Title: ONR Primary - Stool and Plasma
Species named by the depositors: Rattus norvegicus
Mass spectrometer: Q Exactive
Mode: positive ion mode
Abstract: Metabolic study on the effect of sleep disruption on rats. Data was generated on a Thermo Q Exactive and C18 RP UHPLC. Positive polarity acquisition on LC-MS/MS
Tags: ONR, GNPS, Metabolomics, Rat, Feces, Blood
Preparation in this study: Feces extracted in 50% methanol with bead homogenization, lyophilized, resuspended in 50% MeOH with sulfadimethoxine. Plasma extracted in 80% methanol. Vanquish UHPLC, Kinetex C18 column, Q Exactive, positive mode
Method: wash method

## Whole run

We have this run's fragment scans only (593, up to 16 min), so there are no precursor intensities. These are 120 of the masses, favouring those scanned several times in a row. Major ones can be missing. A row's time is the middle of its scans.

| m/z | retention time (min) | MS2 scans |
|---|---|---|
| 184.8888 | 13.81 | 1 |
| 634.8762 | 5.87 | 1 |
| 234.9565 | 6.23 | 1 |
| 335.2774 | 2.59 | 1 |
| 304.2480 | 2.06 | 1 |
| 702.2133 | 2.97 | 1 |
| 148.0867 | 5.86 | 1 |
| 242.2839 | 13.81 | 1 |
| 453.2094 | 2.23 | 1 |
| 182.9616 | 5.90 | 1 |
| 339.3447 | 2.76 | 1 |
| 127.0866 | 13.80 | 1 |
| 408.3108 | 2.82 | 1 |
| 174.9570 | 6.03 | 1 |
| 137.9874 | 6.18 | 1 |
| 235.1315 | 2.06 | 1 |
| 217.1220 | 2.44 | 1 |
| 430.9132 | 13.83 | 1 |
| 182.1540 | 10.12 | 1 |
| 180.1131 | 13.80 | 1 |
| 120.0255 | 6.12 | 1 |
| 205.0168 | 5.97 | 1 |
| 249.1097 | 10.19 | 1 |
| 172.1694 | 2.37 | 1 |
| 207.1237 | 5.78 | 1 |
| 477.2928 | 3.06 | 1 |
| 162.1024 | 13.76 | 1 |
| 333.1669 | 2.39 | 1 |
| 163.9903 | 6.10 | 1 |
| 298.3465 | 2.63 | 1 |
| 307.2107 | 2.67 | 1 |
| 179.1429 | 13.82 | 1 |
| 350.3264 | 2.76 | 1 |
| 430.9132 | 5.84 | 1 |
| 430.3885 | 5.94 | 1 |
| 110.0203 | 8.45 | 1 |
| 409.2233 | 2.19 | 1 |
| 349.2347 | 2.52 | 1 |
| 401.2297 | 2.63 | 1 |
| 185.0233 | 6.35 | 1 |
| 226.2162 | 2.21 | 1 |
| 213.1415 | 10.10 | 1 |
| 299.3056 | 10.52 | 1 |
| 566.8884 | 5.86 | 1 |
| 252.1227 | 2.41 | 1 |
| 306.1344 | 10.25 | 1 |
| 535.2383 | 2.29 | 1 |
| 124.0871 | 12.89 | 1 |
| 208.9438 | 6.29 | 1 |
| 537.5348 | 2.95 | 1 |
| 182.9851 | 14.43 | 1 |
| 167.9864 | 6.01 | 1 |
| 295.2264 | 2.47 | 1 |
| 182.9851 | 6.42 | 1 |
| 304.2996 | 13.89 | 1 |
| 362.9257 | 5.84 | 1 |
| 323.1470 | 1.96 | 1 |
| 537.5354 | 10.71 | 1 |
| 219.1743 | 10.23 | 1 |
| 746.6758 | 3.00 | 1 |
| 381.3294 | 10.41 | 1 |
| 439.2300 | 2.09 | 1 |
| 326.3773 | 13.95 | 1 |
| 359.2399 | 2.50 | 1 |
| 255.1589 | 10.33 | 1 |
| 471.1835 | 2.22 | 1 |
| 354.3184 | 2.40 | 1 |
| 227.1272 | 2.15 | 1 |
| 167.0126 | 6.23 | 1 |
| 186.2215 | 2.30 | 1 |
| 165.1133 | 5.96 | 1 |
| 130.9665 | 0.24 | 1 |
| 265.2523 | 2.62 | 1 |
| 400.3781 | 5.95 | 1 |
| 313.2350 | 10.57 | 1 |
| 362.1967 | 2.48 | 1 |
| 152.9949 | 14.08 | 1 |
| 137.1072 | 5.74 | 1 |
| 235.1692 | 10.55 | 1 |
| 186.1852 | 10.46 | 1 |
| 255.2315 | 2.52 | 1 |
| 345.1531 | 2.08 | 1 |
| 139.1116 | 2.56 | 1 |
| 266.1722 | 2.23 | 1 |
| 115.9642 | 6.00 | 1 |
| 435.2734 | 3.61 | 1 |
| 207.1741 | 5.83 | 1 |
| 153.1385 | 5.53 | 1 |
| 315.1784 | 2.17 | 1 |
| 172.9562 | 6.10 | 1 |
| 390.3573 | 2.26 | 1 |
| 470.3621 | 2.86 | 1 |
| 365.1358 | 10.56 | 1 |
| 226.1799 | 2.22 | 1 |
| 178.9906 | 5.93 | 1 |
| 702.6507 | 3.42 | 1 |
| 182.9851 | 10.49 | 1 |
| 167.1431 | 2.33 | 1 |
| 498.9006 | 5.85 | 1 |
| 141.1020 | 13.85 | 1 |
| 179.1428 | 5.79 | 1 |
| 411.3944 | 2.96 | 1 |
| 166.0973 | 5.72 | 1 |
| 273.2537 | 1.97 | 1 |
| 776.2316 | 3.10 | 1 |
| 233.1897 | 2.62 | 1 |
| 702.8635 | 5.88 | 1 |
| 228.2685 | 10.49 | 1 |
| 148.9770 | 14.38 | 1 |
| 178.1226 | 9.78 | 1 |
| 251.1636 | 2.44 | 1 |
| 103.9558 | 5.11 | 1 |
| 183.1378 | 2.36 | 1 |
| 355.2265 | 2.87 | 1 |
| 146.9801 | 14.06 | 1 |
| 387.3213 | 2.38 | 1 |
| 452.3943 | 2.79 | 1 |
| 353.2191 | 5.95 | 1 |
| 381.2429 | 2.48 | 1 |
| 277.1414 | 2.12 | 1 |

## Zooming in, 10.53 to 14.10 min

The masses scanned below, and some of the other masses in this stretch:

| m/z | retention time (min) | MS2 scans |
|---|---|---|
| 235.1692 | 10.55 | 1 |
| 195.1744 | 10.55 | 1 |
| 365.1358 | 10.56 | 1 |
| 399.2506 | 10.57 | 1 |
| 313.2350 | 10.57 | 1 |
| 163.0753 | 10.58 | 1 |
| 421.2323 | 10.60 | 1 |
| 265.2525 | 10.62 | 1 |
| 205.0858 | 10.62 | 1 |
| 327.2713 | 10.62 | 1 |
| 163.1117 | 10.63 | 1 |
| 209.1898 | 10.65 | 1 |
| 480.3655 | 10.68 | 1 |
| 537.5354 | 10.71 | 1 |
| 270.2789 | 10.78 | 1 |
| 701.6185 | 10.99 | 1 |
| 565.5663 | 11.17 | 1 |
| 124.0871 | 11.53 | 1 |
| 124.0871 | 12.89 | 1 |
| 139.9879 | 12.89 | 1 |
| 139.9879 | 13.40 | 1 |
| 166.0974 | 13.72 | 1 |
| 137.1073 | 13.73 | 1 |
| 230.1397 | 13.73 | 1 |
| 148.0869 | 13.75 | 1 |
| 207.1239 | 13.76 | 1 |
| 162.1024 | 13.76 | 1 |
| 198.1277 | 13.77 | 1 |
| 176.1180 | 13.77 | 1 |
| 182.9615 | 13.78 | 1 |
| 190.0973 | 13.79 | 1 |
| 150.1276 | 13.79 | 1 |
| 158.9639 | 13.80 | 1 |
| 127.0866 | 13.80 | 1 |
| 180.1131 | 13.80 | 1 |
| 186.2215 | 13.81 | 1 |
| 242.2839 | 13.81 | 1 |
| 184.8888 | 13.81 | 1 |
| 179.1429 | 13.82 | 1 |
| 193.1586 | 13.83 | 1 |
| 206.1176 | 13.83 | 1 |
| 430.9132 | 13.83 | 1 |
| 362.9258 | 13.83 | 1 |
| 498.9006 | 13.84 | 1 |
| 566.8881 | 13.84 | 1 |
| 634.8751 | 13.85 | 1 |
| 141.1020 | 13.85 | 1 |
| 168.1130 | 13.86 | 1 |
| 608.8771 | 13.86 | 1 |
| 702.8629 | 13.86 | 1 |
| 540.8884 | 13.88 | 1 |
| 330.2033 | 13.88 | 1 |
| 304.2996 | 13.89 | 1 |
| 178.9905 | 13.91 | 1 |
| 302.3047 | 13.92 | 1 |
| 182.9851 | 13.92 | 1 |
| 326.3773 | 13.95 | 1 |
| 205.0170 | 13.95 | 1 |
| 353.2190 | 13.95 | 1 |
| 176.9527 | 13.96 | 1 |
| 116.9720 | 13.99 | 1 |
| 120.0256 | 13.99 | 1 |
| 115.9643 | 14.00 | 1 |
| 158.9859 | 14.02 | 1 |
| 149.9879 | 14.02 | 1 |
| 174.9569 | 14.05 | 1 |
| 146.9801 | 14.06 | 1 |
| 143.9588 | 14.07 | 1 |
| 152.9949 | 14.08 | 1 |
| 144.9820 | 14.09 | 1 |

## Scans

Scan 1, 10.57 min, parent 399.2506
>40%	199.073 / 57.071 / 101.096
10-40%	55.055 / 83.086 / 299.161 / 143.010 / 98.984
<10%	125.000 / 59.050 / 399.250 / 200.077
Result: [M+H]+ of C18H39O7P: Tri(butoxyethyl)phosphate, CCCCOCCOP(=O)(OCCOCCCC)OCCOCCCC, or an isomer much like it. Confidence 0.96. Likely class: Organic phosphoric acids and derivatives.
Fragment ions: 55.055: C4H7+ | 57.071: C4H9+ | 59.050: C3H7O+ | 83.086: C6H11+ | 98.984: H4O4P+ | 101.096: C6H13O+ | 125.000: C2H6O4P+ | 143.010: C2H8O5P+ | 199.073: C6H16O5P+ | 399.250: precursor
Ranked candidates for C18H39O7P [M+H]+: Tri(butoxyethyl)phosphate, CCCCOCCOP(=O)(OCCOCCCC)OCCOCCCC 0.48 | not listed 0.52

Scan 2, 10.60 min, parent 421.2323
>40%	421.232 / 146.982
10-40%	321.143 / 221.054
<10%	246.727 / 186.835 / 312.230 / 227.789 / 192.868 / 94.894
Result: Comes out with scan 1, and together they fit one molecule, C18H39O7P, as [M+H]+ there and [M+Na]+ here. Tentatively Tri(butoxyethyl)phosphate, CCCCOCCOP(=O)(OCCOCCCC)OCCOCCCC (C18H39O7P, [M+Na]+).

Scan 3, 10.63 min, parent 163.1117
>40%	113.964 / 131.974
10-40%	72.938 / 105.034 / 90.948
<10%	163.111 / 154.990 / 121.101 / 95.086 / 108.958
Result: Likely inorganic or metal-containing ion. Confidence 0.80.

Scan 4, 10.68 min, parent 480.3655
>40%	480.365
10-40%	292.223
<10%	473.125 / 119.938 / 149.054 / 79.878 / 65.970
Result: Ion formula C26H51NNaO5+; adduct and structure open. Another ion of the same compound would help confirm this.

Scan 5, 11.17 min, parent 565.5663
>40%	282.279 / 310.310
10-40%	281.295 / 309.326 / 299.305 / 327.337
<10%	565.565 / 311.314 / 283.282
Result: Ion formula C36H73N2O2+; adduct and structure open.

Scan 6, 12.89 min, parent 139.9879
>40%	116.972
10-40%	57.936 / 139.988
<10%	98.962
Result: Likely inorganic or metal-containing ion. Confidence 0.80.

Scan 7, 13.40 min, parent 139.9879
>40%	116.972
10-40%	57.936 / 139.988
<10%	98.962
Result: Likely inorganic or metal-containing ion. Confidence 0.80.

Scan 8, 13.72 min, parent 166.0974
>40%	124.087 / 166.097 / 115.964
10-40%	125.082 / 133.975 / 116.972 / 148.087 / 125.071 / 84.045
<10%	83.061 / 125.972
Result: Ion C8H12N3O+, likely [M+H]+ of C8H11N3O; structure open. A better scan would help confirm this. Confidence 0.88.
Fragment ions: 83.061: C4H7N2+ loss of C4H5NO | 84.045: C4H6NO+ loss of C4H6N2 | 124.087: C6H10N3+ loss of C2H2O | 125.071: C6H9N2O+ loss of C2H3N | 148.087: C8H10N3+ loss of H2O | 166.097: precursor

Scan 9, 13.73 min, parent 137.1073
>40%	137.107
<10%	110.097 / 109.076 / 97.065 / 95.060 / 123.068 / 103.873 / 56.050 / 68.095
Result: Ion C8H13N2+, likely [M+H]+ of C8H12N2; structure open. A better scan would help confirm this. Confidence 0.88.
Fragment ions: 56.050: C3H6N+ loss of C5H7N | 95.060: C5H7N2+ loss of C3H6 | 109.076: C6H9N2+ loss of C2H4 | 110.097: C7H12N+ loss of HCN | 137.107: precursor
Ranked candidates for C8H12N2 [M+H]+: 3a,4,5,6-tetrahydro-3H-pyrazolo[1,5-a]azepine, C1=CN2N=CCC2CCC1 0.11 | 2-cyclobutyl-1-methylimidazole, Cn1ccnc1C1CCC1 0.05 | 2,3,5,6,7,8-hexahydrophthalazine, C1=C2CCCCC2=CNN1 0.03 | not listed 0.81

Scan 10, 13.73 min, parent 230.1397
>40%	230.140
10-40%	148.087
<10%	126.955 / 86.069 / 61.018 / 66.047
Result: Ion C12H16N5+, likely [M+H]+ of C12H15N5; structure open. A better scan would help confirm this. Confidence 0.83.
Fragment ions: 148.087: C8H10N3+ loss of C4H6N2 | 230.140: precursor

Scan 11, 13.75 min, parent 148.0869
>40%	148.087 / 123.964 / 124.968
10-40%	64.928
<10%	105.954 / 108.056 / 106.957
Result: Best ion formula, uncertain: C8H10N3+. Much of the strong signal is not assigned to this ion.

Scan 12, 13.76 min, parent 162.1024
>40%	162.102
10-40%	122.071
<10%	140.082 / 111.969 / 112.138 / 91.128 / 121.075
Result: Best ion formula, uncertain: C9H12N3+.

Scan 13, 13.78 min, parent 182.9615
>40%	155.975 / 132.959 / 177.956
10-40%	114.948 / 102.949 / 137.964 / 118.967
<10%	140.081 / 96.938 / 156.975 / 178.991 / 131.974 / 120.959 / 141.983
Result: Likely inorganic or metal-containing ion. Confidence 0.80.

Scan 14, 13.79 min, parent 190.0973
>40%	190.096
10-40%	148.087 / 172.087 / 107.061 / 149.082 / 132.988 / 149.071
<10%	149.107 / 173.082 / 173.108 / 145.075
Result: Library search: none. No formula scored well. Precursor loses H2O to 172.087, C2H2O to 148.087, CH3NO to 145.075. Fragments with one fitting formula: 149.082 C6H13O4+, 107.061 C6H7N2+.

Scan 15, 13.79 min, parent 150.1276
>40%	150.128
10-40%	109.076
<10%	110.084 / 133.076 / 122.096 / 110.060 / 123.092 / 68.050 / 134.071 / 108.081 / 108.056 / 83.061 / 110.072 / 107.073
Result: Ion formula C10H16N+; adduct and structure open.

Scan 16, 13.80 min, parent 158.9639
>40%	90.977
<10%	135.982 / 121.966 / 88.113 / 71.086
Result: Likely salt cluster ion. Confidence 0.80.

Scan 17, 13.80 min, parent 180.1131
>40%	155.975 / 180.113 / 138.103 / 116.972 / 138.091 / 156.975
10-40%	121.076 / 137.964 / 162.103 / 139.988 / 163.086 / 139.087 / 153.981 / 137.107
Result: Ion C9H14N3O+, likely [M+H]+ of C9H13N3O; structure open.

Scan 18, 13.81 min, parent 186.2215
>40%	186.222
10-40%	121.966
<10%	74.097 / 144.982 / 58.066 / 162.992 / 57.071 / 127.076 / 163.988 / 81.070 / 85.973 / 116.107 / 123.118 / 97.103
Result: Best ion formula, uncertain: C12H28N+.

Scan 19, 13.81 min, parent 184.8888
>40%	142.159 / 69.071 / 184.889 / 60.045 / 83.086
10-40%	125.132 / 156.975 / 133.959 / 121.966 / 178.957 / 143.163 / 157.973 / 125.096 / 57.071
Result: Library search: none. No formula scored well.

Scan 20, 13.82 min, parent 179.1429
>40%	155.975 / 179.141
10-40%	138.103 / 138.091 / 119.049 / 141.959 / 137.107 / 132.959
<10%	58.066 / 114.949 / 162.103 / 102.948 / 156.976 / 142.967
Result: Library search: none. No formula scored well. Fragments with one fitting formula: 138.103 C7H12N3+.

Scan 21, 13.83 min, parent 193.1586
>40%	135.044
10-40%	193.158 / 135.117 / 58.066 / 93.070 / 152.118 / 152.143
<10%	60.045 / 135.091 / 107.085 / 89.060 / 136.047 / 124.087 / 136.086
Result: Best ion formula, uncertain: C13H21O+. Much of the strong signal is not assigned to this ion.

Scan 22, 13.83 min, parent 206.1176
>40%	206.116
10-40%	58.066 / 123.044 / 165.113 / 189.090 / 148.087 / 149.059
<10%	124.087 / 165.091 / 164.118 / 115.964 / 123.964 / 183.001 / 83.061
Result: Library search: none. No formula scored well. Fragments with one fitting formula: 148.087 C8H10N3+, 123.044 C7H7O2+, 83.061 C4H7N2+.

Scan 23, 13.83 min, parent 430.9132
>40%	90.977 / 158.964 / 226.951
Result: Likely salt cluster ion. Confidence 0.84.

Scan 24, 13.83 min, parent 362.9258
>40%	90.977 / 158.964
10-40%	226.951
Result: Likely salt cluster ion. Confidence 0.94.

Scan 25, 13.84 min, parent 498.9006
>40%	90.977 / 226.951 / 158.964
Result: Likely salt cluster ion. Confidence 0.96.

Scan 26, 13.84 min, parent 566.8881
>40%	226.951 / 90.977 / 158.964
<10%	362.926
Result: Likely salt cluster ion. Confidence 0.80.

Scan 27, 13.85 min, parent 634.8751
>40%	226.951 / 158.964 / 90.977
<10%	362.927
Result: Likely salt cluster ion. Confidence 0.80.

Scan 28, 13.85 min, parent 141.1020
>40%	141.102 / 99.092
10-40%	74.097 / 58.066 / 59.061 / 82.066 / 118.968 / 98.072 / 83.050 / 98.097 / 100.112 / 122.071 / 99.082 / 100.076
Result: Ion C7H13N2O+, likely [M+H]+ of C7H12N2O; structure open. Confidence 0.89.
Fragment ions: 58.066: C3H8N+ loss of C4H5NO | 59.061: C2H7N2+ loss of C5H6O | 74.097: C4H12N+ loss of C3HNO | 82.066: C5H8N+ loss of C2H5NO | 83.050: C5H7O+ loss of C2H6N2 | 98.097: C6H12N+ loss of HNCO | 99.092: C5H11N2+ loss of C2H2O | 100.076: C5H10NO+ loss of C2H3N | 141.102: precursor

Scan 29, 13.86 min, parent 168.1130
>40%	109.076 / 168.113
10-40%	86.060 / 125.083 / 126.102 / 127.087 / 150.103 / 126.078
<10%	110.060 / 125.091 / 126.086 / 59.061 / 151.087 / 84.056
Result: Ion C8H14N3O+, likely [M+H]+ of C8H13N3O; structure open. Confidence 0.85.
Fragment ions: 59.061: C2H7N2+ | 84.056: C3H6N3+ loss of C5H8O | 86.060: C4H8NO+ loss of C4H6N2 | 109.076: C6H9N2+ loss of C2H5NO | 110.060: C6H8NO+ loss of C2H6N2 | 126.102: C6H12N3+ loss of C2H2O | 127.087: C6H11N2O+ loss of C2H3N | 150.103: C8H12N3+ loss of H2O | 151.087: C8H11N2O+ loss of NH3 | 168.113: precursor

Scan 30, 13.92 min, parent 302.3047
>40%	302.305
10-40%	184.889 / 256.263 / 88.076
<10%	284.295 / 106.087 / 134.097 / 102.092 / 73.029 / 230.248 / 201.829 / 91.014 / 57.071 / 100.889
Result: Ion formula C18H40NO2+; adduct and structure open.

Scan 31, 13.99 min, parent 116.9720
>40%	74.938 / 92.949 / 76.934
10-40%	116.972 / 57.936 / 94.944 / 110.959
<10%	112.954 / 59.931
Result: Likely inorganic or metal-containing ion. Confidence 0.80.

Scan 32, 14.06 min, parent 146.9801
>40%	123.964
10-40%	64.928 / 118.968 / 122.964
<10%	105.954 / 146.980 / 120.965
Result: Likely inorganic or metal-containing ion. Confidence 0.80.

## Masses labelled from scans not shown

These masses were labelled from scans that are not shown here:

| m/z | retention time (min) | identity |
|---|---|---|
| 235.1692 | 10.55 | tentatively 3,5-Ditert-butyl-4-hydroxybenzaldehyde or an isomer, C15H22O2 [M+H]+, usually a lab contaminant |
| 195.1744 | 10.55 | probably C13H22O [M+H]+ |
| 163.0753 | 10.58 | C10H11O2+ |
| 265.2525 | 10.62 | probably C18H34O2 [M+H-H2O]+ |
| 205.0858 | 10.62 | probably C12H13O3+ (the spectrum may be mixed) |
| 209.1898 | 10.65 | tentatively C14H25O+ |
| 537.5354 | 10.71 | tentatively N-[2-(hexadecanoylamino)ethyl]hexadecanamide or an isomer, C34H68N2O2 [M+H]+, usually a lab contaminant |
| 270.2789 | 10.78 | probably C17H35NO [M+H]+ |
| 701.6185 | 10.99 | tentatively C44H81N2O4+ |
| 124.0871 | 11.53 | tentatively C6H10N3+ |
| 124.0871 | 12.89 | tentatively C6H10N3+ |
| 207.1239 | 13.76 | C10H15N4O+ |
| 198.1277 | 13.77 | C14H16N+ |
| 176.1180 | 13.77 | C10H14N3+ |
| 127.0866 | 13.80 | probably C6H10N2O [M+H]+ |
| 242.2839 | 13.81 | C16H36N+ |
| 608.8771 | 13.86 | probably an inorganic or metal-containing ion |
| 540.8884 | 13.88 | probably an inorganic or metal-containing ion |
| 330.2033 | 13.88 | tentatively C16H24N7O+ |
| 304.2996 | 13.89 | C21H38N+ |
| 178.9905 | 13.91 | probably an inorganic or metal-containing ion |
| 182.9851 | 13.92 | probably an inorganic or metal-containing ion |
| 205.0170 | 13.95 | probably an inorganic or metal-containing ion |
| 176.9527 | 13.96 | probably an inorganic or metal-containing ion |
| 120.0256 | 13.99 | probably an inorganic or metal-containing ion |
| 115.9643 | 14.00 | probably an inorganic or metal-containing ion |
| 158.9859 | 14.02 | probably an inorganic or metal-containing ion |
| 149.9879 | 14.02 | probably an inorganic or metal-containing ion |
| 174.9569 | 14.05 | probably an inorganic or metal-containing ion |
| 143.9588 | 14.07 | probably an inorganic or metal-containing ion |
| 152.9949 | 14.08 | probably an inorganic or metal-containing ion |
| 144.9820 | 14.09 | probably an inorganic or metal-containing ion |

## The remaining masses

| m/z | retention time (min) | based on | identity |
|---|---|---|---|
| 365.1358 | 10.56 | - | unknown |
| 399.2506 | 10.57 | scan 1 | Tri(butoxyethyl)phosphate or an isomer, C18H39O7P [M+H]+, usually a lab contaminant |
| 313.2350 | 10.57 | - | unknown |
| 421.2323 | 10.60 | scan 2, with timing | probably [M+Na]+ of the molecule that gives 399.2506 (Tri(butoxyethyl)phosphate or an isomer), usually a lab contaminant |
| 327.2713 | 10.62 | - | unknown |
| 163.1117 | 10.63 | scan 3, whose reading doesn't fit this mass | unknown |
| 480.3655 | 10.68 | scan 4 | probably C26H51NNaO5+ |
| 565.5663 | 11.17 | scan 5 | probably C36H73N2O2+ |
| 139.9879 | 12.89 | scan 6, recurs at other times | probably an inorganic or metal-containing ion (perhaps background, or a peak's tail) |
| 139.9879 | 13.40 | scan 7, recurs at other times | probably an inorganic or metal-containing ion (perhaps background, or a peak's tail) |
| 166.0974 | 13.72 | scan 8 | probably C8H11N3O [M+H]+ |
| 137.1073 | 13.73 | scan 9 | probably C8H12N2 [M+H]+ |
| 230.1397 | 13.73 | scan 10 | probably C12H15N5 [M+H]+ |
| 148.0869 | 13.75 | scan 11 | tentatively C8H10N3+ (the spectrum may be mixed) |
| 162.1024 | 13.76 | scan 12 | tentatively C9H12N3+ |
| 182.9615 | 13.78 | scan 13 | probably an inorganic or metal-containing ion |
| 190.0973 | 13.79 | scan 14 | unknown |
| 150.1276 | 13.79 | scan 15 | probably C10H16N+ |
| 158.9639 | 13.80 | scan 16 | probably a salt cluster ion |
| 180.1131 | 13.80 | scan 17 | probably C9H13N3O [M+H]+ |
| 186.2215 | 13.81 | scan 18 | tentatively C12H28N+ |
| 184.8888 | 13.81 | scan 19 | unknown |
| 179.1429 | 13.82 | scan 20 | unknown |
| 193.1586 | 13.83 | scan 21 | tentatively C13H21O+ (the spectrum may be mixed) |
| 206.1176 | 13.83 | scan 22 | unknown |
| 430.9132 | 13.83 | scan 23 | probably a salt cluster ion |
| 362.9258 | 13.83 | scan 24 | probably a salt cluster ion |
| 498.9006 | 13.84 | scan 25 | probably a salt cluster ion |
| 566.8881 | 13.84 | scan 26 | probably a salt cluster ion |
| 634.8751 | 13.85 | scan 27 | probably a salt cluster ion |
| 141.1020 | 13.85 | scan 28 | probably C7H12N2O [M+H]+ |
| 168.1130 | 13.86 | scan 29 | probably C8H13N3O [M+H]+ |
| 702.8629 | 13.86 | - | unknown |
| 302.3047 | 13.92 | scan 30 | probably C18H40NO2+ |
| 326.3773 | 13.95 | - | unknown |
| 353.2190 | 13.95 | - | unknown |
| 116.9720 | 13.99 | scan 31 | probably an inorganic or metal-containing ion |
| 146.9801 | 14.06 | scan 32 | probably an inorganic or metal-containing ion |

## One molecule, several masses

- At 10.57 min, 2 masses probably come from one molecule, Tri(butoxyethyl)phosphate or an isomer (C18H39O7P), usually a lab contaminant: 399.2506 [M+H]+ and 421.2323 [M+Na]+.